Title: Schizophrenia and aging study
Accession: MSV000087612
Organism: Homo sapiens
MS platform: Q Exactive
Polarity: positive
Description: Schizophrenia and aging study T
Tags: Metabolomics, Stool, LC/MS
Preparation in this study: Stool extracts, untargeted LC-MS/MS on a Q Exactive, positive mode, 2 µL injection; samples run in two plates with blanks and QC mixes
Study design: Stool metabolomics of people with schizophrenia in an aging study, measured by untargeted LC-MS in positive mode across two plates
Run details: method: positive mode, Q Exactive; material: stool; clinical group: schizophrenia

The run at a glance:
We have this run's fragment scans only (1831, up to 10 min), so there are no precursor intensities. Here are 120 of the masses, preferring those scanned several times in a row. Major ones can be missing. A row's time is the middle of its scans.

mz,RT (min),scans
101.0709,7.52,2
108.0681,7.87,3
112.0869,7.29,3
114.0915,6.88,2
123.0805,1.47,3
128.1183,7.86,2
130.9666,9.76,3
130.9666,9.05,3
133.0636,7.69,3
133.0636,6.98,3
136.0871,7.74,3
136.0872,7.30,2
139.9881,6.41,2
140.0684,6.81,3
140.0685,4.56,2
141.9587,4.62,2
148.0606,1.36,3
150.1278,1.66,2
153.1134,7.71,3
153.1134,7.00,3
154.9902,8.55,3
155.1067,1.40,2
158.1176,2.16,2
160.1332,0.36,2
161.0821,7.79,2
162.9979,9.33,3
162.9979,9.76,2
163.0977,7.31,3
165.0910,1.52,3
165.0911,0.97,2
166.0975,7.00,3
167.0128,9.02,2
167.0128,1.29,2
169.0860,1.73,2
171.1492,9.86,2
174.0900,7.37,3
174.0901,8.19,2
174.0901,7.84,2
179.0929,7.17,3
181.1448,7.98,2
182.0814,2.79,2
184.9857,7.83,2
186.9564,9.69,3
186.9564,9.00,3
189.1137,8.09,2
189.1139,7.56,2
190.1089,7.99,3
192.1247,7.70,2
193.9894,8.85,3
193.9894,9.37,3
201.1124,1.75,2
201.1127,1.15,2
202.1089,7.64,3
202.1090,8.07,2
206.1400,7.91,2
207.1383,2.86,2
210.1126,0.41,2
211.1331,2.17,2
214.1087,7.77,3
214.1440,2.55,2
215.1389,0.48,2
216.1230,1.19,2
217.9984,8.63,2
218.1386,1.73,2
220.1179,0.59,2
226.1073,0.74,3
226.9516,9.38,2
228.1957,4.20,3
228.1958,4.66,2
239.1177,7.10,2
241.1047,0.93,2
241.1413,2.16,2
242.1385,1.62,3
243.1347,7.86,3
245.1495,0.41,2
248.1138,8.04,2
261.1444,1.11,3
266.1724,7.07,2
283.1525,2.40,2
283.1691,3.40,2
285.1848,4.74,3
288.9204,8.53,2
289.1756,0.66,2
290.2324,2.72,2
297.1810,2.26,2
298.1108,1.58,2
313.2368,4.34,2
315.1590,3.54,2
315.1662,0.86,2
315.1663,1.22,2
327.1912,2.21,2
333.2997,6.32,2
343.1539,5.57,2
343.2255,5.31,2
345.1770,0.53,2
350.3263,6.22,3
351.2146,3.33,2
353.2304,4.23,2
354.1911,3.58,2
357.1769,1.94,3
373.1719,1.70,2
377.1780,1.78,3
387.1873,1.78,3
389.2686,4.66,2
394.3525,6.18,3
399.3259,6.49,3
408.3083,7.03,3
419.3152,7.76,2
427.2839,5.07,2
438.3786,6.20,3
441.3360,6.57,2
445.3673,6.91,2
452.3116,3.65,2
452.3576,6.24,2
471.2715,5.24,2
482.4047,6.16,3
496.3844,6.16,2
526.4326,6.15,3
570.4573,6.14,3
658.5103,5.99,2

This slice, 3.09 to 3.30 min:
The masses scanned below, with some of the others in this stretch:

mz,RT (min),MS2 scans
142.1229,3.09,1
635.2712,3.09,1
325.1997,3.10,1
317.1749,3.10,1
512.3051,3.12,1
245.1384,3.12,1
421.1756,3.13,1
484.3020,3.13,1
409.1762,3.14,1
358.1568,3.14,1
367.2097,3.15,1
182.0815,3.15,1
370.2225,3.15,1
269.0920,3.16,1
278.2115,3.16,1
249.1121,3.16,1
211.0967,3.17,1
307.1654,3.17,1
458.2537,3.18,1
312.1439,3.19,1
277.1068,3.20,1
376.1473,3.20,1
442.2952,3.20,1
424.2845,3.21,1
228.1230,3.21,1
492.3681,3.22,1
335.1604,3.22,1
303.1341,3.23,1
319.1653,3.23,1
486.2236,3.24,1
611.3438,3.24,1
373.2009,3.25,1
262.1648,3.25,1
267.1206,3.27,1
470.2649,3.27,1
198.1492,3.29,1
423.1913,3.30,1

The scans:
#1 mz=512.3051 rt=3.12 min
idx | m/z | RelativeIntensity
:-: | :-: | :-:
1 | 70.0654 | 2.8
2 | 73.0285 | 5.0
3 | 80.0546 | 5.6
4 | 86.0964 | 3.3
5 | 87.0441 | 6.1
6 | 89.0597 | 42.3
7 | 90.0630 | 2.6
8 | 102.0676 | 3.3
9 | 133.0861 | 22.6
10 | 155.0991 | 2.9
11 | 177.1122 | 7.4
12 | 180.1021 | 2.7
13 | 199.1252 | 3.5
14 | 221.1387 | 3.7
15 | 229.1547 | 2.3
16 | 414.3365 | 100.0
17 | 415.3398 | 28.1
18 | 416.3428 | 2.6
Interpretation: Tentative composition C27H46NO6S+. A better scan would help confirm this.
Peak assignments:
- m/z 414.3365 C27H44NO2+
- m/z 87.0441 C4H7O2+
- m/z 73.0285 C3H5O2+
Chance of each structure for C27H45NO6S [M+H]+:
- 0.10 CC1CNC2C(C)C3C(CC4C5CCC6CC(OS(=O)(=O)O)CCC6(C)C5CCC43C)OC2(O)C1 (in silico)
- 0.90 something else

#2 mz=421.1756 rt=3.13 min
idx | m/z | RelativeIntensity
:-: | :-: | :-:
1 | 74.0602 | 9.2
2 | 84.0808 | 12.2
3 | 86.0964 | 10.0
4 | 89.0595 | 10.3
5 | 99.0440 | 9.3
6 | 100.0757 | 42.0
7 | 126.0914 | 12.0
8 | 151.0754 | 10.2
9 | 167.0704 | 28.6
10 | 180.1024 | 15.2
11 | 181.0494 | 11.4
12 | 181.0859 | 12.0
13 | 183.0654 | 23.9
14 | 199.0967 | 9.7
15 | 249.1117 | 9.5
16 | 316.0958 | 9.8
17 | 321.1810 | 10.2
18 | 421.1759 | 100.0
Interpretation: Formula candidates: C24H25N2O5+, score 0.84. If right, neutral C24H24N2O5, [M+H]+. Assuming C24H25N2O5+: fragment formulas: 249.1117 C14H17O4+, 199.0967 C10H15O4+, 183.0654 C9H11O4+, 181.0859 C10H13O3+, 181.0494 C9H9O4+, 180.1024 C10H14NO2+, 167.0704 C9H11O3+, 151.0754 C9H11O2+, 126.0914 C7H12NO+, 100.0757 C5H10NO+, 99.0440 C5H7O2+, 86.0964 C5H12N+, 84.0808 C5H10N+, 74.0602 C3H8NO+.

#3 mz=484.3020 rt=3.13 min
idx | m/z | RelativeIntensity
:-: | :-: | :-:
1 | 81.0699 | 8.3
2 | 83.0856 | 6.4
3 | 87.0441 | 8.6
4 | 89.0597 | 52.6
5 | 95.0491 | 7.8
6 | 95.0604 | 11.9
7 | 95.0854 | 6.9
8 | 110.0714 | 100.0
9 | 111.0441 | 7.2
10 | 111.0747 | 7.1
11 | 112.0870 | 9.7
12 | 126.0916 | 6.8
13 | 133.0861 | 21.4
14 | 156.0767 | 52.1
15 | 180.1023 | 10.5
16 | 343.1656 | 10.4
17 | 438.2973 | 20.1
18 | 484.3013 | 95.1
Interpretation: Likely formula C24H41N3O7 ([M+H]+, ion C24H42N3O7+). Class: Carboxylic acids and derivatives. A better scan would help confirm this.
Peak assignments:
- m/z 484.3013 C24H42N3O7+ (precursor)
- m/z 438.2973 C23H40N3O5+
- m/z 180.1023 C10H14NO2+
- m/z 156.0767 C6H10N3O2+
- m/z 126.0916 C7H12NO+
- m/z 112.0870 C5H10N3+
- m/z 111.0441 C6H7O2+
- m/z 110.0714 C5H8N3+
- m/z 95.0854 C7H11+
- m/z 95.0604 C5H7N2+
- m/z 95.0491 C6H7O+
- m/z 87.0441 C4H7O2+
- m/z 83.0856 C6H11+
- m/z 81.0699 C6H9+

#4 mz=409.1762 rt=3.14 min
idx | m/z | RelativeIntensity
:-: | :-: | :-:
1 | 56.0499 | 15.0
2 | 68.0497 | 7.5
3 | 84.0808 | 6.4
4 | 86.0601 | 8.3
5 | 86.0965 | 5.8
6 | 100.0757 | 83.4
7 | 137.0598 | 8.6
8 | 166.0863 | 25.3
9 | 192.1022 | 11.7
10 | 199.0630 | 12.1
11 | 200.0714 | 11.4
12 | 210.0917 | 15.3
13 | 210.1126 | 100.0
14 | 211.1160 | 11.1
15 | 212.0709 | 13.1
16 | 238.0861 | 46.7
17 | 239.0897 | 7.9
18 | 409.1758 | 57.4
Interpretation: Likely formula C23H24N2O5 ([M+H]+, ion C23H25N2O5+). Class: Indoles and derivatives.
Peak assignments:
- m/z 409.1758 C23H25N2O5+ (precursor)
- m/z 238.0861 C15H12NO2+
- m/z 212.0709 C13H10NO2+
- m/z 210.1126 C11H16NO3+
- m/z 210.0917 C14H12NO+
- m/z 200.0714 C12H10NO2+
- m/z 199.0630 C12H9NO2+•
- m/z 192.1022 C11H14NO2+
- m/z 166.0863 C9H12NO2+
- m/z 137.0598 C8H9O2+
- m/z 100.0757 C5H10NO+
- m/z 86.0965 C5H12N+
- m/z 86.0601 C4H8NO+
- m/z 84.0808 C5H10N+
- m/z 68.0497 C4H6N+
- m/z 56.0499 C3H6N+
Chance of each structure for C23H24N2O5 [M+H]+:
- 0.05 Oc1ccccc1OCCNCC(O)COc1cccc2[nH]c3cccc(O)c3c12 (in silico)
- 0.04 Oc1cc(OCC(O)CNCCOc2ccccc2O)c2c(c1)[nH]c1ccccc12 (in silico)
- 0.04 Oc1ccccc1OCCNCC(O)COc1cccc2[nH]c3c(O)cccc3c12 (in silico)
- 0.04 Oc1ccccc1OCCNCC(O)COc1c(O)ccc2[nH]c3ccccc3c12 (in silico)
- 0.83 something else

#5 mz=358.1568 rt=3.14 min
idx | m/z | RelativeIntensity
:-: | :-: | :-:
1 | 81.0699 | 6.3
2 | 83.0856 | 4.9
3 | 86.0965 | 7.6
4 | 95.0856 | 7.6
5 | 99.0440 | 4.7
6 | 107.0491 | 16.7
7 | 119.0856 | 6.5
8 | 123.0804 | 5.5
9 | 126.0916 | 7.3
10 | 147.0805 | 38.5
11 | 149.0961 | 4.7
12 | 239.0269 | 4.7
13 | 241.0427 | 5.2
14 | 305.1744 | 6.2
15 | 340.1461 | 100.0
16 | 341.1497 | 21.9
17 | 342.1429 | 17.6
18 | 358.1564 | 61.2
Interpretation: Likely formula C21H24ClNO2 ([M+H]+, ion C21H25ClNO2+).
Peak assignments:
- m/z 358.1564 C21H25ClNO2+ (precursor)
- m/z 340.1461 C21H23ClNO+
- m/z 149.0961 C10H13O+
- m/z 147.0805 C10H11O+
- m/z 126.0916 C7H12NO+
- m/z 123.0804 C8H11O+
- m/z 119.0856 C9H11+
- m/z 107.0491 C7H7O+
- m/z 99.0440 C5H7O2+
- m/z 95.0856 C7H11+
- m/z 86.0965 C5H12N+
- m/z 83.0856 C6H11+
- m/z 81.0699 C6H9+

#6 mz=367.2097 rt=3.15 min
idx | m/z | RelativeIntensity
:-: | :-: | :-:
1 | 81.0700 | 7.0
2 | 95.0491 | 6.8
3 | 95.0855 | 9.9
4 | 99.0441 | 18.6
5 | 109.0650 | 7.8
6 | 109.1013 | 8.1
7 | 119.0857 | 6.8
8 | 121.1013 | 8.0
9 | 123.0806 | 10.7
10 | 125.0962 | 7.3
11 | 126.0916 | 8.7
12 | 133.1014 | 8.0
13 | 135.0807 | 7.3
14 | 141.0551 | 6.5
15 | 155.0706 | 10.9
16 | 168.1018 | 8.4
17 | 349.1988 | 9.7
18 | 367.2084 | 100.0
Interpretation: Losses from the precursor: H2O to 349.1988. Fragments with one fitting formula: 155.0706 C8H11O3+, 141.0551 C7H9O3+, 135.0807 C9H11O+, 133.1014 C10H13+, 126.0916 C7H12NO+, 125.0962 C8H13O+, 123.0806 C8H11O+, 121.1013 C9H13+, 119.0857 C9H11+, 109.1013 C8H13+, 109.0650 C7H9O+, 99.0441 C5H7O2+, 95.0855 C7H11+, 95.0491 C6H7O+, 81.0700 C6H9+.

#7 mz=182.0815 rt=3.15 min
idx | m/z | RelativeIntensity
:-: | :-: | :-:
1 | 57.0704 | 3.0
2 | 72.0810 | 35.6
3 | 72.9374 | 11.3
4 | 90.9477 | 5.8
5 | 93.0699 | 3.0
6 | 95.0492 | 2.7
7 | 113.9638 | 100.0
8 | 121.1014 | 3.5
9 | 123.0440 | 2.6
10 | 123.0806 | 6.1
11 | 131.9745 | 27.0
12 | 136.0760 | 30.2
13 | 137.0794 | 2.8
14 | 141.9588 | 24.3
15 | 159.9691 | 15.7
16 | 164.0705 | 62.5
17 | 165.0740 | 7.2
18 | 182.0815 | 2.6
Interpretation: Tentative composition C9H12NO3+. Some main peaks are unassigned, so the spectrum may be mixed.

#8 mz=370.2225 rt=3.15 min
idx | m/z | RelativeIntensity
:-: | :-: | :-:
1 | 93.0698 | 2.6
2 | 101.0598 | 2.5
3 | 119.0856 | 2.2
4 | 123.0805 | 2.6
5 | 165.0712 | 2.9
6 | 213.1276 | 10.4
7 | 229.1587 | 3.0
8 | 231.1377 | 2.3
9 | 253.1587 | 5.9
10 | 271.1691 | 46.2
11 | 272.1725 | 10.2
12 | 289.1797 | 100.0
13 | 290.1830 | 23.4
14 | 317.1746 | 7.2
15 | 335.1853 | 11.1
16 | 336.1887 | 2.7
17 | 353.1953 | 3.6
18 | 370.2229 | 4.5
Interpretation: Tentative composition C19H32NO6+.
Peak assignments:
- m/z 370.2229 C19H32NO6+ (precursor)
- m/z 335.1853 C19H27O5+
- m/z 317.1746 C19H25O4+
- m/z 289.1797 C18H25O3+
- m/z 271.1691 C18H23O2+
- m/z 253.1587 C18H21O+

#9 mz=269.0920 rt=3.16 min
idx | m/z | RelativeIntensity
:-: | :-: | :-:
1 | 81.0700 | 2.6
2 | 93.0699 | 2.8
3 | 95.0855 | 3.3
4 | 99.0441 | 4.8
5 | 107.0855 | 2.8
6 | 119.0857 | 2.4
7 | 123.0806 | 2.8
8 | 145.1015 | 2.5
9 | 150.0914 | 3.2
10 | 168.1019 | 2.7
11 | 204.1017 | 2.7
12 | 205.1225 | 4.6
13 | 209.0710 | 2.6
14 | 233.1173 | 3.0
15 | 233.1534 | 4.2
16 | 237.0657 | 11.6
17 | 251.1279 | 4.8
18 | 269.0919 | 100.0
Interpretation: The ion is C15H13N2O3+. A better scan would help confirm this.

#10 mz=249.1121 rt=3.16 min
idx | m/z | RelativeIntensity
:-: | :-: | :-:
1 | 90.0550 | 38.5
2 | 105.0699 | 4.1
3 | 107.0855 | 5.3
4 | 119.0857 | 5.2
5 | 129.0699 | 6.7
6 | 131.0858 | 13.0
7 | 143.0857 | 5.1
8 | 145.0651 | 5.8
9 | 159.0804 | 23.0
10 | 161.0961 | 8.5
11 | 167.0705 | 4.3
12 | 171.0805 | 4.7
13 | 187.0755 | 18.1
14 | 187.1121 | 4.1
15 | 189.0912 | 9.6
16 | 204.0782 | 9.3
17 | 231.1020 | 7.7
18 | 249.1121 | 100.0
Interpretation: The ion is C14H17O4+.
Peak assignments:
- m/z 249.1121 C14H17O4+ (precursor)
- m/z 231.1020 C14H15O3+
- m/z 204.0782 C12H12O3+•
- m/z 189.0912 C12H13O2+
- m/z 187.1121 C13H15O+
- m/z 187.0755 C12H11O2+
- m/z 171.0805 C12H11O+
- m/z 167.0705 C9H11O3+
- m/z 161.0961 C11H13O+
- m/z 159.0804 C11H11O+
- m/z 145.0651 C10H9O+
- m/z 143.0857 C11H11+
- m/z 131.0858 C10H11+
- m/z 129.0699 C10H9+
- m/z 119.0857 C9H11+
- m/z 107.0855 C8H11+
- m/z 105.0699 C8H9+

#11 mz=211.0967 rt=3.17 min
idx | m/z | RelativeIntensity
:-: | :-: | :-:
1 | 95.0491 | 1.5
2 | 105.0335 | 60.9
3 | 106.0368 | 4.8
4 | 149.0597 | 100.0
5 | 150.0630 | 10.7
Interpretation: [M+H]+ of C11H14O4, probably 2-(2-Hydroxyethoxy)ethyl benzoate, O=C(OCCOCCO)c1ccccc1. Class: Benzene and substituted derivatives.
Peak assignments:
- m/z 149.0597 C9H9O2+ (piece *CCOC(=O)c1ccccc1)
- m/z 105.0335 C7H5O+ benzoyl
Chance of each structure for C11H14O4 [M+H]+:
- 0.76 2-(2-Hydroxyethoxy)ethyl benzoate, O=C(OCCOCCO)c1ccccc1
- 0.24 something else

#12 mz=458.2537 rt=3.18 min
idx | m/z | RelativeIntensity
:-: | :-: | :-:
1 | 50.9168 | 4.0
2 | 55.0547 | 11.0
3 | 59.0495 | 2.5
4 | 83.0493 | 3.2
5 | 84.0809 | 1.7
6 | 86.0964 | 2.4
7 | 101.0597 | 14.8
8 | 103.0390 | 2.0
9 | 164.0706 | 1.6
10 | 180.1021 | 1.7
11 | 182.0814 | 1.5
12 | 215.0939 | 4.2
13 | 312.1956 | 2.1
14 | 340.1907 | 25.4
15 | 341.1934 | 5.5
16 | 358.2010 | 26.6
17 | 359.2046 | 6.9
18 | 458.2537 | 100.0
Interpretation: Likely formula C26H35NO6 ([M+H]+, ion C26H36NO6+).
Peak assignments:
- m/z 458.2537 C26H36NO6+ (precursor)
- m/z 358.2010 C21H28NO4+
- m/z 340.1907 C21H26NO3+
- m/z 312.1956 C20H26NO2+
- m/z 215.0939 C13H13NO2+•
- m/z 182.0814 C9H12NO3+
- m/z 180.1021 C10H14NO2+
- m/z 164.0706 C9H10NO2+
- m/z 103.0390 C4H7O3+
- m/z 101.0597 C5H9O2+
- m/z 86.0964 C5H12N+
- m/z 84.0809 C5H10N+
- m/z 83.0493 C5H7O+
- m/z 59.0495 C3H7O+
- m/z 55.0547 C4H7+

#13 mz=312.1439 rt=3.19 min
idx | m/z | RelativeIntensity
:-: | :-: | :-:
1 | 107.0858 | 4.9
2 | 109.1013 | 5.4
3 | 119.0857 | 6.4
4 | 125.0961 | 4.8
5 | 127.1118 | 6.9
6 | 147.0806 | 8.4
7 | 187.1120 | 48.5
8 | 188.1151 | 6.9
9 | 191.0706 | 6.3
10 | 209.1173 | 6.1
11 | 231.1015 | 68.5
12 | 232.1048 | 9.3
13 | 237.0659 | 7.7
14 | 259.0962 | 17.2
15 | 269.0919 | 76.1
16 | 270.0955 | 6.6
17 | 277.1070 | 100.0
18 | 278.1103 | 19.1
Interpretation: Tentative composition C15H22NO6+.
Peak assignments:
- m/z 277.1070 C15H17O5+
- m/z 259.0962 C15H15O4+
- m/z 231.1015 C14H15O3+
- m/z 209.1173 C12H17O3+
- m/z 191.0706 C11H11O3+
- m/z 187.1120 C13H15O+
- m/z 147.0806 C10H11O+
- m/z 127.1118 C8H15O+
- m/z 125.0961 C8H13O+
- m/z 119.0857 C9H11+
- m/z 109.1013 C8H13+
- m/z 107.0858 C8H11+

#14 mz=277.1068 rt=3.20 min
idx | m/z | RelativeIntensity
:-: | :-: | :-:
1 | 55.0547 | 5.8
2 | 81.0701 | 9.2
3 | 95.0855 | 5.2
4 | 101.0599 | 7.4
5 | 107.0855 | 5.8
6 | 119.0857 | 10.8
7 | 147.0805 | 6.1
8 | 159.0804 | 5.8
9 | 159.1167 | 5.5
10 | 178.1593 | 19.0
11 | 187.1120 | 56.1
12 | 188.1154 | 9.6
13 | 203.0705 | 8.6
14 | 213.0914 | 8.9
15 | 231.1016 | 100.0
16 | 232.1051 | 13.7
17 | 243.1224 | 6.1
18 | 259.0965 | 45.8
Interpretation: The ion is C15H17O5+.
Peak assignments:
- m/z 259.0965 C15H15O4+
- m/z 231.1016 C14H15O3+
- m/z 213.0914 C14H13O2+
- m/z 203.0705 C12H11O3+
- m/z 187.1120 C13H15O+
- m/z 159.1167 C12H15+
- m/z 159.0804 C11H11O+
- m/z 147.0805 C10H11O+
- m/z 119.0857 C9H11+
- m/z 107.0855 C8H11+
- m/z 101.0599 C5H9O2+
- m/z 95.0855 C7H11+
- m/z 81.0701 C6H9+
- m/z 55.0547 C4H7+

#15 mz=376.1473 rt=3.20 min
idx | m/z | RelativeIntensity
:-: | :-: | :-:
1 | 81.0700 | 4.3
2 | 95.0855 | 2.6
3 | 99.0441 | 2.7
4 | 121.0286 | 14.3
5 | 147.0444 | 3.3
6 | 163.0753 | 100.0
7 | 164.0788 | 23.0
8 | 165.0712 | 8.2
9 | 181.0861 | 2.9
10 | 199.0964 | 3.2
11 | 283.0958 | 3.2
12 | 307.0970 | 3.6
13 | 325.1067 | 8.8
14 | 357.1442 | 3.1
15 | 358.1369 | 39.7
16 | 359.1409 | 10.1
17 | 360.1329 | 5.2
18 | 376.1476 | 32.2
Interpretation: Tentative composition C21H24ClFNO2+.
Peak assignments:
- m/z 376.1476 C21H24ClFNO2+ (precursor)
- m/z 358.1369 C21H22ClFNO+
- m/z 165.0712 C10H10FO+
- m/z 163.0753 C10H11O2+
- m/z 121.0286 C7H5O2+
- m/z 81.0700 C6H9+

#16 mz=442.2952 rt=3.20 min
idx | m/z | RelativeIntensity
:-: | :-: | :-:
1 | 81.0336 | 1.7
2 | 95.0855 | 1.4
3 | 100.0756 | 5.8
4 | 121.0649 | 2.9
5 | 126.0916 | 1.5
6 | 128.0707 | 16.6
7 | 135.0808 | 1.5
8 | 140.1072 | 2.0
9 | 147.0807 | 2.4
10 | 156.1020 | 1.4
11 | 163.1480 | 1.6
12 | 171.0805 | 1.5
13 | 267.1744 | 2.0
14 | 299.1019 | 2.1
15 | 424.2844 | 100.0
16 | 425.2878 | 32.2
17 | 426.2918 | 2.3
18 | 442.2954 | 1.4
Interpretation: Likely formula C27H39NO4 ([M+H]+, ion C27H40NO4+).
Peak assignments:
- m/z 442.2954 C27H40NO4+ (precursor)
- m/z 424.2844 C27H38NO3+
- m/z 128.0707 C6H10NO2+
- m/z 100.0756 C5H10NO+

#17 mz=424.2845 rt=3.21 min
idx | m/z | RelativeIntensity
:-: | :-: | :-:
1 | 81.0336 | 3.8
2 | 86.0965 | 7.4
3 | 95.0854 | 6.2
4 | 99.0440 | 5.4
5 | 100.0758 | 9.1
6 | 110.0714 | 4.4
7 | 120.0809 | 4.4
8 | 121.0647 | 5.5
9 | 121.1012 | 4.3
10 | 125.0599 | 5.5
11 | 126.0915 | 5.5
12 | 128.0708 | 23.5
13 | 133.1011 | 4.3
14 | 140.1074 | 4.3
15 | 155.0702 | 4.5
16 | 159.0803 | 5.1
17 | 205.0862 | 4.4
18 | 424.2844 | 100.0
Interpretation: Tentative composition C27H38NO3+.
Peak assignments:
- m/z 424.2844 C27H38NO3+ (precursor)
- m/z 205.0862 C12H13O3+
- m/z 159.0803 C11H11O+
- m/z 155.0702 C8H11O3+
- m/z 140.1074 C8H14NO+
- m/z 133.1011 C10H13+
- m/z 128.0708 C6H10NO2+
- m/z 126.0915 C7H12NO+
- m/z 125.0599 C7H9O2+
- m/z 121.1012 C9H13+
- m/z 121.0647 C8H9O+
- m/z 120.0809 C8H10N+
- m/z 100.0758 C5H10NO+
- m/z 99.0440 C5H7O2+
- m/z 95.0854 C7H11+
- m/z 86.0965 C5H12N+
- m/z 81.0336 C5H5O+

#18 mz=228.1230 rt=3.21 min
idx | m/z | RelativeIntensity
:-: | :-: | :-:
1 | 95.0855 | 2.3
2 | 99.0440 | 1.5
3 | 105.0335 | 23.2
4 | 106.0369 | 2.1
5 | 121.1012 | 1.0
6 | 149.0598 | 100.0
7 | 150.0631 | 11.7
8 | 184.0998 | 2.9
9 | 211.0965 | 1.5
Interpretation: Appears at about the same time as scan 11, and together they fit one molecule, C11H14O4, as [M+H]+ there and [M+NH4]+ here. [M+NH4]+ of C11H14O4, probably 2-(2-Hydroxyethoxy)ethyl benzoate, O=C(OCCOCCO)c1ccccc1. Class: Benzene and substituted derivatives.
Peak assignments:
- m/z 149.0598 C9H9O2+ (piece *CCOC(=O)c1ccccc1)
- m/z 105.0335 C7H5O+ benzoyl
Chance of each structure for C11H14O4 [M+NH4]+:
- 0.82 2-(2-Hydroxyethoxy)ethyl benzoate, O=C(OCCOCCO)c1ccccc1
- 0.18 something else

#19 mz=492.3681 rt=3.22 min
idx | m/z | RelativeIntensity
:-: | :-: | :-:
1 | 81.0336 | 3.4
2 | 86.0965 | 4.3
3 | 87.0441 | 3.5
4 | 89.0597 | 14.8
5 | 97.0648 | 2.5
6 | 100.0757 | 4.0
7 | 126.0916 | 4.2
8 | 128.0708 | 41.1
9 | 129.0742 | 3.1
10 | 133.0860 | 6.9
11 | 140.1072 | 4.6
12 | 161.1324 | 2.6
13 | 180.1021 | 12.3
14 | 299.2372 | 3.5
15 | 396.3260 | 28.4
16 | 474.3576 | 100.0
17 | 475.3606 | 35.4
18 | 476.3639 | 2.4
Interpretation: Tentative composition C29H50NO5+.
Peak assignments:
- m/z 474.3576 C29H48NO4+
- m/z 396.3260 C27H42NO+
- m/z 180.1021 C10H14NO2+
- m/z 140.1072 C8H14NO+
- m/z 128.0708 C6H10NO2+
- m/z 126.0916 C7H12NO+
- m/z 86.0965 C5H12N+

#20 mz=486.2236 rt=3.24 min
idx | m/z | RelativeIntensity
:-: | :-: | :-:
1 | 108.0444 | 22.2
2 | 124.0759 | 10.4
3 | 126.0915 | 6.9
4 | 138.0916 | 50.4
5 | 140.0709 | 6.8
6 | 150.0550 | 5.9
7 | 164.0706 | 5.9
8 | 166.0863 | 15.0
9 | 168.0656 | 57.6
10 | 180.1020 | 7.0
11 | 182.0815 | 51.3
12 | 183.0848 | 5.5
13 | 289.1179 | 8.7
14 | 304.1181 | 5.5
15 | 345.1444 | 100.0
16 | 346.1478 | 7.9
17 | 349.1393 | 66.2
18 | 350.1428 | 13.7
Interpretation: Formula candidates: C25H32N3O7+, score 0.49. Fragments with one fitting formula: 168.0656 C8H10NO3+, 166.0863 C9H12NO2+, 140.0709 C7H10NO2+, 138.0916 C8H12NO+, 126.0915 C7H12NO+, 124.0759 C7H10NO+, 108.0444 C6H6NO+.

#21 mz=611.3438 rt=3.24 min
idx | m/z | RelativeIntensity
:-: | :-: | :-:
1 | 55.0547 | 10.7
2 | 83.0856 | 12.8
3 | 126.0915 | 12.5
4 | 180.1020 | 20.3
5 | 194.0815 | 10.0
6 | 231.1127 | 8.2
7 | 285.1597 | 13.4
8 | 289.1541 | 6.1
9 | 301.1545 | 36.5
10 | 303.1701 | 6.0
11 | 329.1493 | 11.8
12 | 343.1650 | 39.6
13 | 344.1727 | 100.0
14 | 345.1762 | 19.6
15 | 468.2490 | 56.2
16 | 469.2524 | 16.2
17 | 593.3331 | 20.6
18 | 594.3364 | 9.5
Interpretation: Likely formula C33H46N4O7 ([M+H]+, ion C33H47N4O7+). Class: Tetrapyrroles and derivatives.
Peak assignments:
- m/z 593.3331 C33H45N4O6+
- m/z 468.2490 C26H34N3O5+
- m/z 344.1727 C19H24N2O4+•
- m/z 343.1650 C19H23N2O4+
- m/z 329.1493 C18H21N2O4+
- m/z 303.1701 C17H23N2O3+
- m/z 301.1545 C17H21N2O3+
- m/z 289.1541 C16H21N2O3+
- m/z 285.1597 C17H21N2O2+
- m/z 231.1127 C13H15N2O2+
- m/z 194.0815 C10H12NO3+
- m/z 180.1020 C10H14NO2+
- m/z 126.0915 C7H12NO+
- m/z 83.0856 C6H11+
- m/z 55.0547 C4H7+

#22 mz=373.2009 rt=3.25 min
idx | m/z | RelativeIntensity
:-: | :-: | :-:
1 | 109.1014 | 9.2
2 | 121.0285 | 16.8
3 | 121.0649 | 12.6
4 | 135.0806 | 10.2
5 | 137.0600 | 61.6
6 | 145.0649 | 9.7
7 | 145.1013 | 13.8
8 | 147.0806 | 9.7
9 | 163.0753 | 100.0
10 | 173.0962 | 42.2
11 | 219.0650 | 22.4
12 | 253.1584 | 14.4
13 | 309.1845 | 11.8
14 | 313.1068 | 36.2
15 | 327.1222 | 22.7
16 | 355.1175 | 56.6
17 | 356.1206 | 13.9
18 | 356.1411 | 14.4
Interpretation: The ion is C22H29O5+.
Peak assignments:
- m/z 309.1845 C21H25O2+
- m/z 253.1584 C18H21O+
- m/z 219.0650 C12H11O4+
- m/z 173.0962 C12H13O+
- m/z 163.0753 C10H11O2+
- m/z 147.0806 C10H11O+
- m/z 145.1013 C11H13+
- m/z 145.0649 C10H9O+
- m/z 137.0600 C8H9O2+
- m/z 135.0806 C9H11O+
- m/z 121.0649 C8H9O+
- m/z 121.0285 C7H5O2+
- m/z 109.1014 C8H13+
Chance of each structure for C22H28O5 [M+H]+:
- 0.25 Prednylidene, C=C1CC2C3CCC4=CC(=O)C=CC4(C)C3C(O)CC2(C)C1(O)C(=O)CO
- 0.75 something else

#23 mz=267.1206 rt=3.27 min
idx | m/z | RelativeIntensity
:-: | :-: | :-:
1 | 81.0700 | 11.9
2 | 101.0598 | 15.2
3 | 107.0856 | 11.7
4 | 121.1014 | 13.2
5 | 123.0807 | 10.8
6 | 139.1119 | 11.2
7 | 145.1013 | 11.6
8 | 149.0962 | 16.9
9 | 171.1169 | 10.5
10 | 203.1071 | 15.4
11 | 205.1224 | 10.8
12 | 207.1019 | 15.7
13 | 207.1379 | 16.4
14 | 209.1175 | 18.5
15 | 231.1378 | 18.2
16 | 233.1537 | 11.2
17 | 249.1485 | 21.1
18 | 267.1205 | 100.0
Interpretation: Likely formula C12H20O5 ([M+Na]+, ion C12H20NaO5+). A better scan would help confirm this.
Peak assignments:
- m/z 267.1205 C12H20NaO5+ (precursor)
- m/z 209.1175 C12H17O3+
- m/z 207.1019 C12H15O3+
- m/z 149.0962 C10H13O+
- m/z 145.1013 C11H13+
- m/z 139.1119 C9H15O+
- m/z 123.0807 C8H11O+
- m/z 121.1014 C9H13+
- m/z 107.0856 C8H11+
- m/z 101.0598 C5H9O2+
- m/z 81.0700 C6H9+

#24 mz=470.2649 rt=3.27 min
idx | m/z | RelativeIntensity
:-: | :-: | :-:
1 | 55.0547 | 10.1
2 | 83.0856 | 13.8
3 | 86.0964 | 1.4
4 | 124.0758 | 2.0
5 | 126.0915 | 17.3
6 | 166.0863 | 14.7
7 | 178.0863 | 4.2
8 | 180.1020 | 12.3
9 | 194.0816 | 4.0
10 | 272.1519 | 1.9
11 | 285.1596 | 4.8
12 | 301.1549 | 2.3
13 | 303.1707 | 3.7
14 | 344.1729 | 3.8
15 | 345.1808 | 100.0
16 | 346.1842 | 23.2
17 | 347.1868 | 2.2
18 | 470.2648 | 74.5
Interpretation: Tentative composition C26H36N3O5+. May be an in-source fragment.
Peak assignments:
- m/z 470.2648 C26H36N3O5+ (precursor)
- m/z 345.1808 C19H25N2O4+
- m/z 285.1596 C17H21N2O2+
- m/z 180.1020 C10H14NO2+
- m/z 178.0863 C10H12NO2+
- m/z 166.0863 C9H12NO2+
- m/z 126.0915 C7H12NO+
- m/z 83.0856 C6H11+
- m/z 55.0547 C4H7+

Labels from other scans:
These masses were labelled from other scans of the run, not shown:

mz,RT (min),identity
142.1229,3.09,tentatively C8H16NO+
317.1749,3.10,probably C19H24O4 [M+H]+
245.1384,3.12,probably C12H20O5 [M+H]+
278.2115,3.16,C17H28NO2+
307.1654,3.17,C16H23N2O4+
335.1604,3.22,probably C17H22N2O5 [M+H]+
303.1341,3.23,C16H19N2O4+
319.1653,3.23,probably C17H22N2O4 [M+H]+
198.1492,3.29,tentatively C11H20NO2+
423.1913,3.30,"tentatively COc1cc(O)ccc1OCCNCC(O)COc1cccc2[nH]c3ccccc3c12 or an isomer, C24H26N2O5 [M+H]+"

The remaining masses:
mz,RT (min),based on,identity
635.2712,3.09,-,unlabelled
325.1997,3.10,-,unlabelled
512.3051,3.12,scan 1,tentatively C27H46NO6S+
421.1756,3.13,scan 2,unlabelled
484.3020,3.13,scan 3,probably C24H41N3O7 [M+H]+
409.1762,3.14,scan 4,probably C23H24N2O5 [M+H]+
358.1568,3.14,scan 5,probably C21H24ClNO2 [M+H]+
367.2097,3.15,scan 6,unlabelled
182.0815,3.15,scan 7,tentatively C9H12NO3+ (the spectrum may be mixed)
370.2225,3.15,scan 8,tentatively C19H32NO6+
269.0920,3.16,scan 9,probably C15H13N2O3+
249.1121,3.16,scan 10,C14H17O4+
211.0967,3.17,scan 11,"likely 2-(2-Hydroxyethoxy)ethyl benzoate, C11H14O4 [M+H]+, usually a lab contaminant"
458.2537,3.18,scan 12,probably C26H35NO6 [M+H]+
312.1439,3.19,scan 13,tentatively C15H22NO6+
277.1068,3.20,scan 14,C15H17O5+
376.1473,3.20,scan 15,tentatively C21H24ClFNO2+
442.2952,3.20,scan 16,probably C27H39NO4 [M+H]+
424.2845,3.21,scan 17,tentatively C27H38NO3+
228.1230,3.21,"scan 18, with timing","probably [M+NH4]+ of the molecule that gives 211.0967 (likely 2-(2-Hydroxyethoxy)ethyl benzoate), usually a lab contaminant"
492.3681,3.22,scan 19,tentatively C29H50NO5+
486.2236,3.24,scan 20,unlabelled
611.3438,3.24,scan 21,probably C33H46N4O7 [M+H]+
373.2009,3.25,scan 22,C22H29O5+
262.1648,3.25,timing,probably [M+NH4]+ of the molecule that gives 267.1206 (C12H20O5)
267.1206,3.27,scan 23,probably C12H20O5 [M+Na]+
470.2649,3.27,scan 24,tentatively C26H36N3O5+

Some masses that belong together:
- At 3.17 min, 2 masses probably come from one molecule, likely 2-(2-Hydroxyethoxy)ethyl benzoate (C11H14O4), usually a lab contaminant: 211.0967 [M+H]+ and 228.1230 [M+NH4]+.
- At 3.27 min, 2 masses probably come from one molecule, C12H20O5: 267.1206 [M+Na]+ and 262.1648 [M+NH4]+.